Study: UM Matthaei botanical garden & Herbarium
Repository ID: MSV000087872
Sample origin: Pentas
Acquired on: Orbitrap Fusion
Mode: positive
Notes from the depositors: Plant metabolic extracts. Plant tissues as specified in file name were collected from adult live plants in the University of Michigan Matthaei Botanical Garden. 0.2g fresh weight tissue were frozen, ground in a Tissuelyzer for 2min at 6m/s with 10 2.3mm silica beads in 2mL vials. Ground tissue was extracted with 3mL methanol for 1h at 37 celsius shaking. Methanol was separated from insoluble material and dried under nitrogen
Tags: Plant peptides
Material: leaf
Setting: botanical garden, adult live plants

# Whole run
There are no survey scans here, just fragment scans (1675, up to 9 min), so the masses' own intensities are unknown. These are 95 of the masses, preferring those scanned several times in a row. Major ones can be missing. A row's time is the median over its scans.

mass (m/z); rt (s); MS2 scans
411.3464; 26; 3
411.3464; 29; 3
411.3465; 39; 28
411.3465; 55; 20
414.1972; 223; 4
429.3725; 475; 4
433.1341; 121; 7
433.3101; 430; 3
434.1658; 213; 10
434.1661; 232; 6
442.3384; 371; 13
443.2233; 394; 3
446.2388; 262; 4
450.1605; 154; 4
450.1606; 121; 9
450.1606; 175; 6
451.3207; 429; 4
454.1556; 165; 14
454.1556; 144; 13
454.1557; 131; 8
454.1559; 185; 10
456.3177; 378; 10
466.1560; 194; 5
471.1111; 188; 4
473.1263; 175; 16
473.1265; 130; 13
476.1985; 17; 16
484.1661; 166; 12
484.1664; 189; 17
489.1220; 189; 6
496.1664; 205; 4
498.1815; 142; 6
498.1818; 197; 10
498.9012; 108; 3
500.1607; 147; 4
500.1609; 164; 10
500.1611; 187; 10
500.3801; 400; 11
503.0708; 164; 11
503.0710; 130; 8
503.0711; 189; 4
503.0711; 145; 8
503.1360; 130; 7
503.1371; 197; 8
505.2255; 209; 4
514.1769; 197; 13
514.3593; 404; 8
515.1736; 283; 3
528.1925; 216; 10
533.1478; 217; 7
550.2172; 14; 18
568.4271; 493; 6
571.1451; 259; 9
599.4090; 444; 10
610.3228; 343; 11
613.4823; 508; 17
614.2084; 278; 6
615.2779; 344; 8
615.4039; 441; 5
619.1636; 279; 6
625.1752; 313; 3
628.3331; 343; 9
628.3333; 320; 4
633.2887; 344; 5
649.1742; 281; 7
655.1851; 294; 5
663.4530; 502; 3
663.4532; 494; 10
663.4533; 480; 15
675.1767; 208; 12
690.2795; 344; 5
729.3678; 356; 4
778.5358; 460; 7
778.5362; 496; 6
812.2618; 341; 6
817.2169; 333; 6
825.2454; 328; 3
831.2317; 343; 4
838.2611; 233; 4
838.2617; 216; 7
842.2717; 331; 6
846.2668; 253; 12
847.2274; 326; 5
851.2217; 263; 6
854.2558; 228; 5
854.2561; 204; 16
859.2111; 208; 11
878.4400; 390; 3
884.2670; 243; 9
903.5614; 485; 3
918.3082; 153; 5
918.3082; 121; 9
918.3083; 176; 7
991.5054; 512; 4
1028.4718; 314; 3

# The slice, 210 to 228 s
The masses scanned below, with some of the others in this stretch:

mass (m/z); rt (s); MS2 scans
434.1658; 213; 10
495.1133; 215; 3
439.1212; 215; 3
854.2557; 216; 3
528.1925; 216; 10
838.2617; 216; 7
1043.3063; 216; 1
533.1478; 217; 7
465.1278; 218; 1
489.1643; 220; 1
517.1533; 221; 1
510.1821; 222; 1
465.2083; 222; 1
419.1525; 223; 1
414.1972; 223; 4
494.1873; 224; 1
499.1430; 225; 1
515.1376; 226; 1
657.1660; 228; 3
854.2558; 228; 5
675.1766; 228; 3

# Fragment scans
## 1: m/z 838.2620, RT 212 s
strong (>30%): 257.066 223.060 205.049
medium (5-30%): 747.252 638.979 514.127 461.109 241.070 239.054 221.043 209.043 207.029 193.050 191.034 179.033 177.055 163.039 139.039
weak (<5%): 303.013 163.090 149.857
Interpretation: Ion C34H48NO23+, likely [M+NH4]+ of C34H44O23; structure open. (p = 0.97).
Chance of each structure for C34H44O23 [M+NH4]+:
  COC(=O)C1=COC(OC2OC(CO)C(O)C(O)C2O)C2C(=COC(O)C3(O)C4OC4C4C(C(=O)OC)=COC(OC5OC(CO)C(O)C(O)C5O)C43)C3OC3C12 0.24
  other 0.76
Fragment ions:
  514.127 = C14H28NO19+
  461.109 = C22H21O11+
  257.066 = C11H13O7+
  241.070 = C11H13O6+
  239.054 = C11H11O6+
  223.060 = C11H11O5+
  207.029 = C10H7O5+
  205.049 = C11H9O4+
  193.050 = C10H9O4+
  191.034 = C10H7O4+
  177.055 = C10H9O3+
  163.039 = C9H7O3+
  139.039 = C7H7O3+

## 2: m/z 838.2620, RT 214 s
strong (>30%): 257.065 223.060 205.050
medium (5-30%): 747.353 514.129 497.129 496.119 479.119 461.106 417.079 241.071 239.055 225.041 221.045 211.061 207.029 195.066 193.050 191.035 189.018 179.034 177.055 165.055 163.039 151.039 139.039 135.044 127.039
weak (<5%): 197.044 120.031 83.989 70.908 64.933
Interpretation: Ion C34H48NO23+, likely [M+NH4]+ of C34H44O23; structure open. (p = 0.97).
Chance of each structure for C34H44O23 [M+NH4]+:
  COC(=O)C1=COC(OC2OC(CO)C(O)C(O)C2O)C2C(=COC(O)C3(O)C4OC4C4C(C(=O)OC)=COC(OC5OC(CO)C(O)C(O)C5O)C43)C3OC3C12 0.24
  other 0.76
Fragment ions:
  497.129 = C22H25O13+
  479.119 = C22H23O12+
  461.106 = C22H21O11+
  257.065 = C11H13O7+
  241.071 = C11H13O6+
  239.055 = C11H11O6+
  223.060 = C11H11O5+
  221.045 = C11H9O5+
  211.061 = C10H11O5+
  207.029 = C10H7O5+
  205.050 = C11H9O4+
  197.044 = C9H9O5+
  195.066 = C10H11O4+
  193.050 = C10H9O4+
  191.035 = C10H7O4+
  179.034 = C9H7O4+
  177.055 = C10H9O3+
  165.055 = C9H9O3+
  163.039 = C9H7O3+
  151.039 = C8H7O3+
  139.039 = C7H7O3+
  135.044 = C8H7O2+
  127.039 = C6H7O3+

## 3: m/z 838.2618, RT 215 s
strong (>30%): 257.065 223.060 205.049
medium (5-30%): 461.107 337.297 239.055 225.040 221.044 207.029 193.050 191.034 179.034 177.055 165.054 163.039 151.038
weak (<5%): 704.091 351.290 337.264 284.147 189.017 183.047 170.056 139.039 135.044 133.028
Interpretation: Ion C34H48NO23+, likely [M+NH4]+ of C34H44O23; structure open. (p = 0.98).
Chance of each structure for C34H44O23 [M+NH4]+:
  COC(=O)C1=COC(OC2OC(CO)C(O)C(O)C2O)C2C(=COC(O)C3(O)C4OC4C4C(C(=O)OC)=COC(OC5OC(CO)C(O)C(O)C5O)C43)C3OC3C12 0.24
  other 0.76
Fragment ions:
  461.107 = C22H21O11+
  257.065 = C11H13O7+
  239.055 = C11H11O6+
  225.040 = C10H9O6+
  223.060 = C11H11O5+
  221.044 = C11H9O5+
  207.029 = C10H7O5+
  205.049 = C11H9O4+
  193.050 = C10H9O4+
  191.034 = C10H7O4+
  179.034 = C9H7O4+
  177.055 = C10H9O3+
  165.054 = C9H9O3+
  163.039 = C9H7O3+
  139.039 = C7H7O3+
  135.044 = C8H7O2+

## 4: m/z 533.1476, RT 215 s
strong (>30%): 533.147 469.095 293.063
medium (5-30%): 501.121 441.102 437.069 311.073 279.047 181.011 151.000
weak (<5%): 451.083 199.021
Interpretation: Ion C20H30NaO15+, likely [M+Na]+ of C20H30O15; structure open. This ion alone may not settle the call. (p = 0.92).
Fragment ions:
  533.147 = C20H30NaO15+ (precursor)
  501.121 = C19H26NaO14+ loss of CH4O
  311.073 = C12H16NaO8+
  293.063 = C12H14NaO7+
  279.047 = C11H12NaO7+
  199.021 = C6H8NaO6+
  181.011 = C6H6NaO5+
  151.000 = C5H4NaO4+

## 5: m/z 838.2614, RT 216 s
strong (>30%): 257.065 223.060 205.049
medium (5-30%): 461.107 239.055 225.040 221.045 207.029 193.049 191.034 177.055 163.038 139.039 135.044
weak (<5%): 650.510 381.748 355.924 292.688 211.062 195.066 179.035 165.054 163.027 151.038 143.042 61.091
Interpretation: Ion C34H48NO23+, likely [M+NH4]+ of C34H44O23; structure open. (p = 0.98).
Chance of each structure for C34H44O23 [M+NH4]+:
  COC(=O)C1=COC(OC2OC(CO)C(O)C(O)C2O)C2C(=COC(O)C3(O)C4OC4C4C(C(=O)OC)=COC(OC5OC(CO)C(O)C(O)C5O)C43)C3OC3C12 0.24
  other 0.76
Fragment ions:
  461.107 = C22H21O11+
  257.065 = C11H13O7+
  239.055 = C11H11O6+
  225.040 = C10H9O6+
  223.060 = C11H11O5+
  221.045 = C11H9O5+
  207.029 = C10H7O5+
  205.049 = C11H9O4+
  195.066 = C10H11O4+
  193.049 = C10H9O4+
  191.034 = C10H7O4+
  179.035 = C9H7O4+
  177.055 = C10H9O3+
  151.038 = C8H7O3+
  139.039 = C7H7O3+
  135.044 = C8H7O2+

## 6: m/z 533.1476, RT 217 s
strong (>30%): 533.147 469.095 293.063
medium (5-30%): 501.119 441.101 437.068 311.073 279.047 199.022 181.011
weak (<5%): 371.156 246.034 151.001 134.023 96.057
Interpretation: Ion C20H30NaO15+, likely [M+Na]+ of C20H30O15; structure open. This ion alone may not settle the call. (p = 0.92).
Fragment ions:
  533.147 = C20H30NaO15+ (precursor)
  371.156 = C14H27O11+
  311.073 = C12H16NaO8+
  293.063 = C12H14NaO7+
  279.047 = C11H12NaO7+
  199.022 = C6H8NaO6+
  181.011 = C6H6NaO5+
  151.001 = C5H4NaO4+

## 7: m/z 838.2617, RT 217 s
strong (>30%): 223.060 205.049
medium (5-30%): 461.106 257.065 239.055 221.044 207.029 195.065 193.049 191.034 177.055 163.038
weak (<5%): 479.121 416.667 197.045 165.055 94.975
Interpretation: Ion C34H48NO23+, likely [M+NH4]+ of C34H44O23; structure open. (p = 0.98).
Chance of each structure for C34H44O23 [M+NH4]+:
  COC(=O)C1=COC(OC2OC(CO)C(O)C(O)C2O)C2C(=COC(O)C3(O)C4OC4C4C(C(=O)OC)=COC(OC5OC(CO)C(O)C(O)C5O)C43)C3OC3C12 0.24
  other 0.76
Fragment ions:
  479.121 = C22H23O12+
  461.106 = C22H21O11+
  257.065 = C11H13O7+
  239.055 = C11H11O6+
  223.060 = C11H11O5+
  221.044 = C11H9O5+
  207.029 = C10H7O5+
  205.049 = C11H9O4+
  195.065 = C10H11O4+
  193.049 = C10H9O4+
  191.034 = C10H7O4+
  177.055 = C10H9O3+
  165.055 = C9H9O3+
  163.038 = C9H7O3+

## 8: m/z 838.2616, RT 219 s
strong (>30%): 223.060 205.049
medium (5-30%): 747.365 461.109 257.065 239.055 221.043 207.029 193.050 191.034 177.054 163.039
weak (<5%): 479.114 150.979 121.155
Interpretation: Ion C34H48NO23+, likely [M+NH4]+ of C34H44O23; structure open. (p = 0.98).
Chance of each structure for C34H44O23 [M+NH4]+:
  COC(=O)C1=COC(OC2OC(CO)C(O)C(O)C2O)C2C(=COC(O)C3(O)C4OC4C4C(C(=O)OC)=COC(OC5OC(CO)C(O)C(O)C5O)C43)C3OC3C12 0.24
  other 0.76
Fragment ions:
  461.109 = C22H21O11+
  257.065 = C11H13O7+
  239.055 = C11H11O6+
  223.060 = C11H11O5+
  207.029 = C10H7O5+
  205.049 = C11H9O4+
  193.050 = C10H9O4+
  191.034 = C10H7O4+
  177.054 = C10H9O3+
  163.039 = C9H7O3+

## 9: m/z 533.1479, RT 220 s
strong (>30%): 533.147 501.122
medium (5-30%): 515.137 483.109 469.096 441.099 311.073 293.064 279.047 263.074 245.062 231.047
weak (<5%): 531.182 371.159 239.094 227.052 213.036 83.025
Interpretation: Ion C20H30NaO15+, likely [M+Na]+ of C20H30O15; structure open. This ion alone may not settle the call. (p = 0.92).
Fragment ions:
  533.147 = C20H30NaO15+ (precursor)
  515.137 = C20H28NaO14+ loss of H2O
  501.122 = C19H26NaO14+ loss of CH4O
  441.099 = C17H22NaO12+ loss of C3H8O3
  311.073 = C12H16NaO8+
  293.064 = C12H14NaO7+
  279.047 = C11H12NaO7+
  263.074 = C8H16NaO8+
  245.062 = C8H14NaO7+
  231.047 = C7H12NaO7+

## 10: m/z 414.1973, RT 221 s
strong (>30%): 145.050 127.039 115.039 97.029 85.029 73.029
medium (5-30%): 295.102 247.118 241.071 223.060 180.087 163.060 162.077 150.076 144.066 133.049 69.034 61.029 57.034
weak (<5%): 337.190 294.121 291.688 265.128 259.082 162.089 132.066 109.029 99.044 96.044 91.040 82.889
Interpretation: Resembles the [M+NH4]+ spectrum of 3-Hexenylvicianoside (CCC=CCCOC1OC(COC2OCC(O)C(O)C2O)C(O)C(O)C1O, m/z 412.2177); the precursor differs by +O -CH2. (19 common, 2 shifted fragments) That gives C16H28O11 ([M+NH4]+). The formula is firmer than the structure.
Fragment ions:
  295.102 = C11H19O9+
  265.128 = C11H21O7+
  247.118 = C11H19O6+
  223.060 = C11H11O5+
  163.060 = C6H11O5+
  150.076 = C5H12NO4+
  145.050 = C6H9O4+
  133.049 = C5H9O4+
  127.039 = C6H7O3+
  115.039 = C5H7O3+
  109.029 = C6H5O2+
  99.044 = C5H7O2+
  97.029 = C5H5O2+
  91.040 = C3H7O3+
  85.029 = C4H5O2+
  73.029 = C3H5O2+
  69.034 = C4H5O+
  61.029 = C2H5O2+
  57.034 = C3H5O+

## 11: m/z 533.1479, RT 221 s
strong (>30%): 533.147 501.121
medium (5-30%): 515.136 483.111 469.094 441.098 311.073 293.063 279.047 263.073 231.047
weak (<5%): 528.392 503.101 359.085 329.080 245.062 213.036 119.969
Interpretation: Ion C20H30NaO15+, likely [M+Na]+ of C20H30O15; structure open. This ion alone may not settle the call. (p = 0.92).
Fragment ions:
  533.147 = C20H30NaO15+ (precursor)
  515.136 = C20H28NaO14+ loss of H2O
  503.101 = C18H24NaO15+ loss of C2H6
  501.121 = C19H26NaO14+ loss of CH4O
  311.073 = C12H16NaO8+
  293.063 = C12H14NaO7+
  279.047 = C11H12NaO7+
  263.073 = C8H16NaO8+
  231.047 = C7H12NaO7+
  213.036 = C7H10NaO6+

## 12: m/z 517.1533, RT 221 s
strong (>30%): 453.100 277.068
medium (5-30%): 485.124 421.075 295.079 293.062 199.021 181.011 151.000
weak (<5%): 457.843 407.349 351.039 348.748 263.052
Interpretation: Ion C20H30NaO14+, likely [M+Na]+ of C20H30O14; structure open. A better scan would help confirm this. (p = 0.84).
Fragment ions:
  295.079 = C12H16NaO7+
  277.068 = C12H14NaO6+
  263.052 = C11H12NaO6+
  199.021 = C6H8NaO6+
  181.011 = C6H6NaO5+
  151.000 = C5H4NaO4+

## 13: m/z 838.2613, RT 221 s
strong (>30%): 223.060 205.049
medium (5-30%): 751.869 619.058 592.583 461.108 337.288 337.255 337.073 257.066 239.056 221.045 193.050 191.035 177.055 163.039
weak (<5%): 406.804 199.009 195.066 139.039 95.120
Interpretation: Ion C34H48NO23+, likely [M+NH4]+ of C34H44O23; structure open. (p = 0.96).
Chance of each structure for C34H44O23 [M+NH4]+:
  COC(=O)C1=COC(OC2OC(CO)C(O)C(O)C2O)C2C(=COC(O)C3(O)C4OC4C4C(C(=O)OC)=COC(OC5OC(CO)C(O)C(O)C5O)C43)C3OC3C12 0.24
  other 0.76
Fragment ions:
  461.108 = C22H21O11+
  337.288 = C25H37+
  337.255 = C24H33O+
  337.073 = C19H13O6+
  257.066 = C11H13O7+
  239.056 = C11H11O6+
  223.060 = C11H11O5+
  221.045 = C11H9O5+
  205.049 = C11H9O4+
  195.066 = C10H11O4+
  193.050 = C10H9O4+
  191.035 = C10H7O4+
  177.055 = C10H9O3+
  163.039 = C9H7O3+
  139.039 = C7H7O3+

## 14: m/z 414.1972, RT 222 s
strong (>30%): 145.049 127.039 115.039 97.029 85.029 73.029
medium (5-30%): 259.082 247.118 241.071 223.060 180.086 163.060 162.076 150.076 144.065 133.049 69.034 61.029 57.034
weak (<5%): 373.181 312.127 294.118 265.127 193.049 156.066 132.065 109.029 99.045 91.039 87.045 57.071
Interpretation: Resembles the [M+NH4]+ spectrum of 3-Hexenylvicianoside (CCC=CCCOC1OC(COC2OCC(O)C(O)C2O)C(O)C(O)C1O, m/z 412.2177); the precursor differs by +O -CH2. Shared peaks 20, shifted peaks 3. Formula C16H28O11, [M+NH4]+. The scaffold is a hypothesis.
Fragment ions:
  247.118 = C11H19O6+
  223.060 = C11H11O5+
  193.049 = C10H9O4+
  163.060 = C6H11O5+
  150.076 = C5H12NO4+
  145.049 = C6H9O4+
  133.049 = C5H9O4+
  127.039 = C6H7O3+
  115.039 = C5H7O3+
  109.029 = C6H5O2+
  99.045 = C5H7O2+
  97.029 = C5H5O2+
  91.039 = C3H7O3+
  85.029 = C4H5O2+
  73.029 = C3H5O2+
  69.034 = C4H5O+
  61.029 = C2H5O2+
  57.034 = C3H5O+

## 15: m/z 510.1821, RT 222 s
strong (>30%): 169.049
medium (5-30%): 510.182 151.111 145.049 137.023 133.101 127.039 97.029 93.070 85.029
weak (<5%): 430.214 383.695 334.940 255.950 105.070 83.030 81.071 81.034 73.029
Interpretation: Ion formula C20H32NO14+; adduct and structure open. (p = 1.00).
Fragment ions:
  510.182 = C20H32NO14+ (precursor)
  169.049 = C8H9O4+
  151.111 = C10H15O+
  145.049 = C6H9O4+
  137.023 = C7H5O3+
  133.101 = C10H13+
  127.039 = C6H7O3+
  97.029 = C5H5O2+
  93.070 = C7H9+
  85.029 = C4H5O2+

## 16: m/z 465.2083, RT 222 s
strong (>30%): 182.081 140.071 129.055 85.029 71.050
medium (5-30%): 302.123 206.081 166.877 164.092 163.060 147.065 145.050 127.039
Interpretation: Tentative composition C19H33N2O11+. (p = 0.64).
Fragment ions:
  302.123 = C13H20NO7+
  206.081 = C11H12NO3+
  182.081 = C9H12NO3+
  164.092 = C6H14NO4+
  163.060 = C6H11O5+
  147.065 = C6H11O4+
  145.050 = C6H9O4+
  140.071 = C7H10NO2+
  129.055 = C6H9O3+
  127.039 = C6H7O3+
  85.029 = C4H5O2+
  71.050 = C4H7O+

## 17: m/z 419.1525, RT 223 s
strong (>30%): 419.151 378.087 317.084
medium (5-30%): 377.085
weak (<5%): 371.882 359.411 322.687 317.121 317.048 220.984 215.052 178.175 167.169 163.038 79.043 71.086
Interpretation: Appears at about the same time as scan 10, and together they fit one molecule, C16H28O11, as [M+NH4]+ there and [M+Na]+ here. The ion is then C16H28NaO11+.

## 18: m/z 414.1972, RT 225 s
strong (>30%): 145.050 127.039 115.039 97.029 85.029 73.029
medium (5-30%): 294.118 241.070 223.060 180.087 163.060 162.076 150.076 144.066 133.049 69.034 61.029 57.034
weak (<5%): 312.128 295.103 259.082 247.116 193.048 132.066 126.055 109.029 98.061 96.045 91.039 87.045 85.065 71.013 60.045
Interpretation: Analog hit: 3-Hexenylvicianoside | CCC=CCCOC1OC(COC2OCC(O)C(O)C2O)C(O)C(O)C1O | [M+NH4]+ | delta +1.9793 | +O -CH2. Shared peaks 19, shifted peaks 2. Formula C16H28O11, [M+NH4]+. The formula is firmer than the structure.
Fragment ions:
  295.103 = C11H19O9+
  223.060 = C11H11O5+
  163.060 = C6H11O5+
  150.076 = C5H12NO4+
  145.050 = C6H9O4+
  133.049 = C5H9O4+
  127.039 = C6H7O3+
  115.039 = C5H7O3+
  109.029 = C6H5O2+
  97.029 = C5H5O2+
  91.039 = C3H7O3+
  85.065 = C5H9O+
  85.029 = C4H5O2+
  73.029 = C3H5O2+
  71.013 = C3H3O2+
  69.034 = C4H5O+
  61.029 = C2H5O2+
  57.034 = C3H5O+

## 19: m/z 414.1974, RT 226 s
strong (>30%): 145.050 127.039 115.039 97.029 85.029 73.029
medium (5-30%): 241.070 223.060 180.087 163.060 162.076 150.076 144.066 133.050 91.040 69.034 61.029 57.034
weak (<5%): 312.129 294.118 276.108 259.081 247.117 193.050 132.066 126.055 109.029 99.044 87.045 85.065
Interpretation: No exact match. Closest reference: 3-Hexenylvicianoside, CCC=CCCOC1OC(COC2OCC(O)C(O)C2O)C(O)C(O)C1O ([M+NH4]+ 412.2177), shifted by +1.9793 (+O -CH2). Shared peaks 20, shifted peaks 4. Likely C16H28O11, observed as [M+NH4]+. The scaffold is a hypothesis.
Fragment ions:
  247.117 = C11H19O6+
  223.060 = C11H11O5+
  193.050 = C10H9O4+
  163.060 = C6H11O5+
  150.076 = C5H12NO4+
  145.050 = C6H9O4+
  133.050 = C5H9O4+
  127.039 = C6H7O3+
  115.039 = C5H7O3+
  109.029 = C6H5O2+
  99.044 = C5H7O2+
  97.029 = C5H5O2+
  91.040 = C3H7O3+
  85.065 = C5H9O+
  85.029 = C4H5O2+
  73.029 = C3H5O2+
  69.034 = C4H5O+
  61.029 = C2H5O2+
  57.034 = C3H5O+

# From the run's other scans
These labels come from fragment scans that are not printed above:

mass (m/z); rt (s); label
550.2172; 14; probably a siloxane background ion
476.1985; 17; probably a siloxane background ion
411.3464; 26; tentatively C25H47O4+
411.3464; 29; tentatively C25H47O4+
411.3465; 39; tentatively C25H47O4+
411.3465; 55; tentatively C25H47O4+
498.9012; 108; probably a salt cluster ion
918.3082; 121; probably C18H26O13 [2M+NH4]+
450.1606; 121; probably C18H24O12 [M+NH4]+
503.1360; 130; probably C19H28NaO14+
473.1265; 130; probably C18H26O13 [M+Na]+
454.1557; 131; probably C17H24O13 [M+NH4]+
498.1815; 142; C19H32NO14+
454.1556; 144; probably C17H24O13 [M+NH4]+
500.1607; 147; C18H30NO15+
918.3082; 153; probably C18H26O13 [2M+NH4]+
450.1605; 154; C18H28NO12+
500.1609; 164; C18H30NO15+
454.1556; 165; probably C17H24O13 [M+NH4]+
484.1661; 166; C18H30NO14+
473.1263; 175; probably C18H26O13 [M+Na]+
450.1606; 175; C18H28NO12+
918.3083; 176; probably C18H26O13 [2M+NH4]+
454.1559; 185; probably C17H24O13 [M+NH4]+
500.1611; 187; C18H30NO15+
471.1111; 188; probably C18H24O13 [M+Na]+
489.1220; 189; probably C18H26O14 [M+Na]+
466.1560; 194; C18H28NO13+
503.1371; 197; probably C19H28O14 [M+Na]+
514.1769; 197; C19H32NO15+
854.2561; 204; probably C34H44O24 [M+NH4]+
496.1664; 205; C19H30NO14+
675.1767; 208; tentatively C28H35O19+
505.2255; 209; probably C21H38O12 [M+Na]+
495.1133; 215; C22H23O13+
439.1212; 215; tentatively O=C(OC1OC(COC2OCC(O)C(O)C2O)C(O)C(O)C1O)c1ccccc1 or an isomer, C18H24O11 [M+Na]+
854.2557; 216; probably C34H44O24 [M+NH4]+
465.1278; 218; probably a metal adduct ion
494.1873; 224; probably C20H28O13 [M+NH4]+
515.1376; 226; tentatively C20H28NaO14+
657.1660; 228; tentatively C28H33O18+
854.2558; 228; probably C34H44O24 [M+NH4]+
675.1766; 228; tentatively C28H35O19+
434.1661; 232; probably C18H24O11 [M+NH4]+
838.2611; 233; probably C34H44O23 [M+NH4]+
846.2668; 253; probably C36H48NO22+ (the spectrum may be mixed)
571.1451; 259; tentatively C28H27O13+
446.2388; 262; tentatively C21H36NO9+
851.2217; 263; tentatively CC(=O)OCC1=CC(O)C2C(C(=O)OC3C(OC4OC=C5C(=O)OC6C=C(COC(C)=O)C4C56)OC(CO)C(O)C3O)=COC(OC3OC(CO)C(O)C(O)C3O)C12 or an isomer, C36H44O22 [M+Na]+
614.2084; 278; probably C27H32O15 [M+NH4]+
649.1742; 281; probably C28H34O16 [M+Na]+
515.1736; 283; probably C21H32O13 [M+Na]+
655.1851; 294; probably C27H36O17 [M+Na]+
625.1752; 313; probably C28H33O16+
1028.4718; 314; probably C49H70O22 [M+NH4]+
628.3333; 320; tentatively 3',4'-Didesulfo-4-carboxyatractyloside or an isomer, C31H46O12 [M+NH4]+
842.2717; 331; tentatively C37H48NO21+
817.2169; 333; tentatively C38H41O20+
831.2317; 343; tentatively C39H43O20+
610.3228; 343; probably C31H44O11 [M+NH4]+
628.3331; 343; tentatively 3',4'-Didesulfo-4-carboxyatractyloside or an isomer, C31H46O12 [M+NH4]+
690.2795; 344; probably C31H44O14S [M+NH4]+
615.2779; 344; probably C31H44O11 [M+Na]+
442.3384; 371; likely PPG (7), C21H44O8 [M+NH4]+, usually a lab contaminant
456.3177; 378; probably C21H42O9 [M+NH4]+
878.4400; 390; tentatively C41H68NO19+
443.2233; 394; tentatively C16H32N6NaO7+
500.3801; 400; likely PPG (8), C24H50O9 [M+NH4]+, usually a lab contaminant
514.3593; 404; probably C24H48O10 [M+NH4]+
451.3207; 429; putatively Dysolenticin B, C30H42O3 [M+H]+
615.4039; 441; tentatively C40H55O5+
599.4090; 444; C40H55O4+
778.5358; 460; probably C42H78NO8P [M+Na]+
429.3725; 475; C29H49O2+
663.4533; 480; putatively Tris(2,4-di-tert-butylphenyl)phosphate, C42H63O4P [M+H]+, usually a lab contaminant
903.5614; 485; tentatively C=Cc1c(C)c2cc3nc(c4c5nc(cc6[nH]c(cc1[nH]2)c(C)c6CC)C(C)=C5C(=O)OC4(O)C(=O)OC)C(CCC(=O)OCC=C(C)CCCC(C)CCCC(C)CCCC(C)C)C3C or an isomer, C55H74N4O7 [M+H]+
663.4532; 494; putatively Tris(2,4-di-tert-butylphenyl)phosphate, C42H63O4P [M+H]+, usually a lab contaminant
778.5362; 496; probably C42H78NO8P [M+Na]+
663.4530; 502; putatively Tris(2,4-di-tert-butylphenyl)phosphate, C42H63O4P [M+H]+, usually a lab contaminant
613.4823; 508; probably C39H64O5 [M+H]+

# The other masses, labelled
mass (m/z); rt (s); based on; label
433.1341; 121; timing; probably [M+H]+ of the molecule that gives 450.1606 (C18H24O12)
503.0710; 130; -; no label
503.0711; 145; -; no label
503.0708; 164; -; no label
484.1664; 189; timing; probably [M+NH4]+ of the molecule that gives 489.1220 (C18H26O14)
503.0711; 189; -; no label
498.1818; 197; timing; probably [M+NH4]+ of the molecule that gives 503.1371 (C19H28O14)
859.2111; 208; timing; probably [M+Na]+ of the molecule that gives 854.2561 (C34H44O24)
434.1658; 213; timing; probably [M+NH4]+ of the molecule that gives 439.1212 (C18H24O11)
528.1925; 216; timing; probably [M+NH4]+ of the molecule that gives 533.1478 (C20H30O15)
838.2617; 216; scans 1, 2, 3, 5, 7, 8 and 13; probably C34H44O23 [M+NH4]+
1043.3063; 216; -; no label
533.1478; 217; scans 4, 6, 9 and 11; probably C20H30O15 [M+Na]+
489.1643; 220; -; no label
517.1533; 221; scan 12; probably C20H30O14 [M+Na]+
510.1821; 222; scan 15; C20H32NO14+
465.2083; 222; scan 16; tentatively C19H33N2O11+
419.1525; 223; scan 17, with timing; probably [M+Na]+ of the molecule that gives 414.1972 (C16H28O11)
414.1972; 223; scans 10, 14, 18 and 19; probably C16H28O11 [M+NH4]+
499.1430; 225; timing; probably [M+Na]+ of the molecule that gives 494.1873 (C20H28O13)
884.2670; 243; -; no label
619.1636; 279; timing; probably [M+Na]+ of the molecule that gives 614.2084 (C27H32O15)
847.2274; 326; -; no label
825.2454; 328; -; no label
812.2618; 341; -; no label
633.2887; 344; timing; probably [M+Na]+ of the molecule that gives 628.3331 (tentatively 3',4'-Didesulfo-4-carboxyatractyloside or an isomer)
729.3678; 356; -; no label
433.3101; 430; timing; probably [M+H-H2O]+ of the molecule that gives 451.3207 (putatively Dysolenticin B)
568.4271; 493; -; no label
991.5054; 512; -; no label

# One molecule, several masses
- At 121 s, 2 masses probably come from one molecule, C18H24O12: 450.1606 [M+NH4]+ and 433.1341 [M+H]+.
- At 189 s, 2 masses probably come from one molecule, C18H26O14: 489.1220 [M+Na]+ and 484.1664 [M+NH4]+.
- At 197 s, 2 masses probably come from one molecule, C19H28O14: 503.1371 [M+Na]+ and 498.1818 [M+NH4]+.
- At 204 s, 2 masses probably come from one molecule, C34H44O24: 854.2561 [M+NH4]+ and 859.2111 [M+Na]+.
- At 215 s, 2 masses probably come from one molecule, tentatively O=C(OC1OC(COC2OCC(O)C(O)C2O)C(O)C(O)C1O)c1ccccc1 or an isomer (C18H24O11): 439.1212 [M+Na]+ and 434.1658 [M+NH4]+.
- At 217 s, 2 masses probably come from one molecule, C20H30O15: 533.1478 [M+Na]+ and 528.1925 [M+NH4]+.
- At 223 s, 2 masses probably come from one molecule, C16H28O11: 414.1972 [M+NH4]+ and 419.1525 [M+Na]+.
- At 224 s, 2 masses probably come from one molecule, C20H28O13: 494.1873 [M+NH4]+ and 499.1430 [M+Na]+.
- At 278 s, 2 masses probably come from one molecule, C27H32O15: 614.2084 [M+NH4]+ and 619.1636 [M+Na]+.
- At 343 s, 2 masses probably come from one molecule, tentatively 3',4'-Didesulfo-4-carboxyatractyloside or an isomer (C31H46O12): 628.3331 [M+NH4]+ and 633.2887 [M+Na]+.
- At 429 s, 2 masses probably come from one molecule, putatively Dysolenticin B (C30H42O3): 451.3207 [M+H]+ and 433.3101 [M+H-H2O]+.